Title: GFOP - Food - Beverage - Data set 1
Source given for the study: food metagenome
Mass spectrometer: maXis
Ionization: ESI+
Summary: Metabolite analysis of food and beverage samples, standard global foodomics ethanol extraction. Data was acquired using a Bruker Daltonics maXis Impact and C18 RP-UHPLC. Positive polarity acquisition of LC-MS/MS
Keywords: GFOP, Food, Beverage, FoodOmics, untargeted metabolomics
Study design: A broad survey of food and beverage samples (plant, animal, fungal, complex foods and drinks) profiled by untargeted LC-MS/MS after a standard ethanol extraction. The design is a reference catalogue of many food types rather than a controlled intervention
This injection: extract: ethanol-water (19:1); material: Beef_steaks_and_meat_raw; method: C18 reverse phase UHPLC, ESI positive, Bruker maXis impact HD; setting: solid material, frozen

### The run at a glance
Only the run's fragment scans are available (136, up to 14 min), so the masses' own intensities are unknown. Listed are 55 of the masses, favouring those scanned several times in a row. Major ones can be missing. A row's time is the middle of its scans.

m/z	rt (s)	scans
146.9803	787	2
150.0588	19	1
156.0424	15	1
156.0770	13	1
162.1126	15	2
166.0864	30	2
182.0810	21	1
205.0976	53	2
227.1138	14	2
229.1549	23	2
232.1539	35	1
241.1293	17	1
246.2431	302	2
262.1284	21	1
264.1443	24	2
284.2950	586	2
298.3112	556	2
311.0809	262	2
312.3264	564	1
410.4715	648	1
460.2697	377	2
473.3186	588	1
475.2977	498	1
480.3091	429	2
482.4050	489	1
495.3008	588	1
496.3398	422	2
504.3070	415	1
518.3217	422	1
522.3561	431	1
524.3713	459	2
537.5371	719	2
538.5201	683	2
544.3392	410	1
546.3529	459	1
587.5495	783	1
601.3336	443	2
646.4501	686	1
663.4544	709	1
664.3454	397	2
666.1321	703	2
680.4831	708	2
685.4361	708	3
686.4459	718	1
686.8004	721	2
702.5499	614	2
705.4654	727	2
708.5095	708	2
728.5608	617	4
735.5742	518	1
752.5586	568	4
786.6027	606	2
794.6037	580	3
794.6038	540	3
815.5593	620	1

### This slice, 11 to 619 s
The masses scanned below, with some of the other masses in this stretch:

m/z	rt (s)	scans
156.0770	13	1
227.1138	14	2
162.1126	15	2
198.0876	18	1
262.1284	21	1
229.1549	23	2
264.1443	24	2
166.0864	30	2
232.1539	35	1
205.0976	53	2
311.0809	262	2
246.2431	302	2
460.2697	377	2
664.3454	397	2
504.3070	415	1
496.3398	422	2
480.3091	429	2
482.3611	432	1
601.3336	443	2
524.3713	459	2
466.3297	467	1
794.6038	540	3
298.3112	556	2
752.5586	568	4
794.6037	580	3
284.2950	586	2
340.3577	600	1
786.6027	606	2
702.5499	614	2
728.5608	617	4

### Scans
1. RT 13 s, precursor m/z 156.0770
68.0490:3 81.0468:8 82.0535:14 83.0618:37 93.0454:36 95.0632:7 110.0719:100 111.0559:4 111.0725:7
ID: Putatively histidine (C6H9N3O2, [M+H]+): NC(Cc1cnc[nH]1)C(=O)O.
Peak formulas, by exact mass: 111.0559: C5H7N2O+ (loss of CH3NO) | 110.0719: C5H8N3+ histidine immonium | 93.0454: C5H5N2+ (loss of CH5NO2) | 68.0490: C4H6N+ (loss of C2H4N2O2)

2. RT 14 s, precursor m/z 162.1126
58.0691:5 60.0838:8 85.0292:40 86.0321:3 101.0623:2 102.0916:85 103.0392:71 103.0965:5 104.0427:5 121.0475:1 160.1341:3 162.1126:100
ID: Ion formula C7H16NO3+; adduct and structure open. Estimated probability 1.00.
Peak formulas, by exact mass: 162.1126: precursor | 103.0392: C4H7O3+ (loss of C3H9N) | 102.0916: C5H12NO+ (loss of C2H4O2) | 85.0292: C4H5O2+

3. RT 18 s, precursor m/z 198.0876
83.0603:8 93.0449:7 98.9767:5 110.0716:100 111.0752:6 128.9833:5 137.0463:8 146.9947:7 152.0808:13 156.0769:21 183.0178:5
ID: Neutral formula C8H11N3O3 ([M+H]+); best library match N-Acetylhistidine, SMILES CC(=O)NC(Cc1c[nH]cn1)C(=O)O. Class: Carboxylic acids and derivatives.
Peak formulas, by exact mass: 156.0769: C6H10N3O2+ (loss of C2H2O) | 110.0716: C5H8N3+ histidine immonium | 93.0449: C5H5N2+ | 83.0603: C4H7N2+ from *Cc1c[nH]cn1

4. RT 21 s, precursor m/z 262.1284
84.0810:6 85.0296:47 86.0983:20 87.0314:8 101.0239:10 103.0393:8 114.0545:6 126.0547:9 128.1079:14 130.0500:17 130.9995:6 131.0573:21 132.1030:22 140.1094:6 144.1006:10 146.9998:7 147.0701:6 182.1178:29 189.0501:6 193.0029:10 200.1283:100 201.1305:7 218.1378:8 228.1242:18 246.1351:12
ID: Level 3: CAR 4:1;O2 | C11H19NO6 | [M+H]+. The places of the oxygens and of any double bond are not determined.
Peak formulas, by exact mass: 200.1283: C10H18NO3+ (loss of CH2O3) | 182.1178: C10H16NO2+ (loss of CH4O4) | 132.1030: C6H14NO2+ | 130.0500: C5H8NO3+ | 128.1079: C7H14NO+ | 126.0547: C6H8NO2+ | 114.0545: C5H8NO2+ | 103.0393: C4H7O3+ | 101.0239: C4H5O3+ | 84.0810: C5H10N+

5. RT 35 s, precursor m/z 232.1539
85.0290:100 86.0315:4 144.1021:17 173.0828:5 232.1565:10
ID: Ion formula C11H22NO4+; adduct and structure open. Estimated probability 1.00. Class: Fatty Acyls.
Peak formulas, by exact mass: 232.1565: precursor | 144.1021: C7H14NO2+ (loss of C4H8O2) | 85.0290: C4H5O2+

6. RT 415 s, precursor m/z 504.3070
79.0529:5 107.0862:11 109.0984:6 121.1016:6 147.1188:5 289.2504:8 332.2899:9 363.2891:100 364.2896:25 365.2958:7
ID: lysophosphatidylethanolamine; LPE 20:3; C25H46NO7P; [M+H]+.
Peak formulas, by exact mass: 363.2891: C23H39O3+ | 121.1016: C9H13+ | 107.0862: C8H11+

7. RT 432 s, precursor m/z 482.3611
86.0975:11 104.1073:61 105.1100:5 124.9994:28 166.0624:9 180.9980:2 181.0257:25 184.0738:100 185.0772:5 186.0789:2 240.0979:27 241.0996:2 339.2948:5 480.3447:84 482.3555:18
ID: Level 3: C24H52NO6P | [M+H]+ | LPC O-16:0 or isomer. Branching and the place of the chain on the backbone are not determined. Belongs to ether lysophosphatidylcholine.
Peak formulas, by exact mass: 184.0738: C5H15NO4P+ | 181.0257: C5H10O5P+ | 124.9994: C2H6O4P+ | 104.1073: C5H14NO+

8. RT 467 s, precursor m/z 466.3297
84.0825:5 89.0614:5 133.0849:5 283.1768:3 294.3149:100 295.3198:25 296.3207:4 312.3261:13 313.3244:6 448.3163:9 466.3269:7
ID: [M+H]+ of LPE O-18:1, C23H48NO6P; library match, given at the level the spectrum supports.
Peak formulas, by exact mass: 466.3269: precursor | 312.3261: C20H42NO+ | 294.3149: C20H40N+

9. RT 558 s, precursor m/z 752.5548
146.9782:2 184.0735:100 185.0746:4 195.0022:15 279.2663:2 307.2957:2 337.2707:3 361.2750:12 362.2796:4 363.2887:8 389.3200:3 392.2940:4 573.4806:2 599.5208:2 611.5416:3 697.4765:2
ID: Ion formula C43H79NO7P+; adduct and structure open. Estimated probability 0.95. Class: Glycerophospholipids.
Peak formulas, by exact mass: 363.2887: C23H39O3+ | 361.2750: C23H37O3+ | 184.0735: C5H15NO4P+

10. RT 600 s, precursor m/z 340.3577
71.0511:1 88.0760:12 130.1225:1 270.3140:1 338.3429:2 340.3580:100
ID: Likely formula C22H45NO ([M+H]+, ion C22H46NO+). Estimated probability 0.98.
Possible structures for C22H45NO [M+H]+ (probability): N-octadecylbutanamide, CCCCCCCCCCCCCCCCCCNC(=O)CCC: 0.11 | 4-octadecylmorpholine, CCCCCCCCCCCCCCCCCCN1CCOCC1: 0.06 | 2-methyl-N-octadecylpropanamide, CCCCCCCCCCCCCCCCCCNC(=O)C(C)C: 0.03 | other: 0.80
Peak formulas, by exact mass: 340.3580: precursor | 130.1225: C7H16NO+ | 88.0760: C4H10NO+

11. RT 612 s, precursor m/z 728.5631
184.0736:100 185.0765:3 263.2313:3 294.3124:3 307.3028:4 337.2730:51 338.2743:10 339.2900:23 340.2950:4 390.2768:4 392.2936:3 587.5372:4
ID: Ion formula C41H79NO7P+; adduct and structure open. Estimated probability 0.94.
Peak formulas, by exact mass: 390.2768: C20H41NO4P+ | 339.2900: C21H39O3+ | 337.2730: C21H37O3+ | 184.0736: C5H15NO4P+

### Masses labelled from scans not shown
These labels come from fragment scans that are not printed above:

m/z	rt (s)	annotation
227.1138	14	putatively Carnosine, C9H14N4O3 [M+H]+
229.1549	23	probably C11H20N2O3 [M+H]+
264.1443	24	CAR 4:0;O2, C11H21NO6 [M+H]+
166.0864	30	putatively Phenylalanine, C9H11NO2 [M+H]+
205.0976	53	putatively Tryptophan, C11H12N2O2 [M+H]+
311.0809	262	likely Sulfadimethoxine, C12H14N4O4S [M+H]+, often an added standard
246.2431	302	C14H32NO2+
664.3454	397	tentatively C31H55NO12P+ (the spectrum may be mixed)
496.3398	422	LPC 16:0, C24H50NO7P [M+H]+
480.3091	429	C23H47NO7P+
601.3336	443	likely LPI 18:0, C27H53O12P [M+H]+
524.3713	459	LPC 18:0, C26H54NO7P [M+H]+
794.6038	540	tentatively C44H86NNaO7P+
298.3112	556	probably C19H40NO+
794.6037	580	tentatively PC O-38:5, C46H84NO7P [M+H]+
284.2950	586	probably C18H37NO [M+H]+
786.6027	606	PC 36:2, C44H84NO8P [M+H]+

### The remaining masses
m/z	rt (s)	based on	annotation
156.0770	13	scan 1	putatively histidine, C6H9N3O2 [M+H]+
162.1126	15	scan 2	C7H16NO3+
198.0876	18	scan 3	putatively N-Acetylhistidine, C8H11N3O3 [M+H]+
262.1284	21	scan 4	CAR 4:1;O2, C11H19NO6 [M+H]+
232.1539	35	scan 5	C11H22NO4+
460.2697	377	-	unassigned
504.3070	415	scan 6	LPE 20:3, C25H46NO7P [M+H]+
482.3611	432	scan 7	tentatively LPC O-16:0 or an isomer, C24H52NO6P [M+H]+
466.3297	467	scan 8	putatively LPE O-18:1, C23H48NO6P [M+H]+
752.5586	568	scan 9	C43H79NO7P+
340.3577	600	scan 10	probably C22H45NO [M+H]+
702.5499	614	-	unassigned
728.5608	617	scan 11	C41H79NO7P+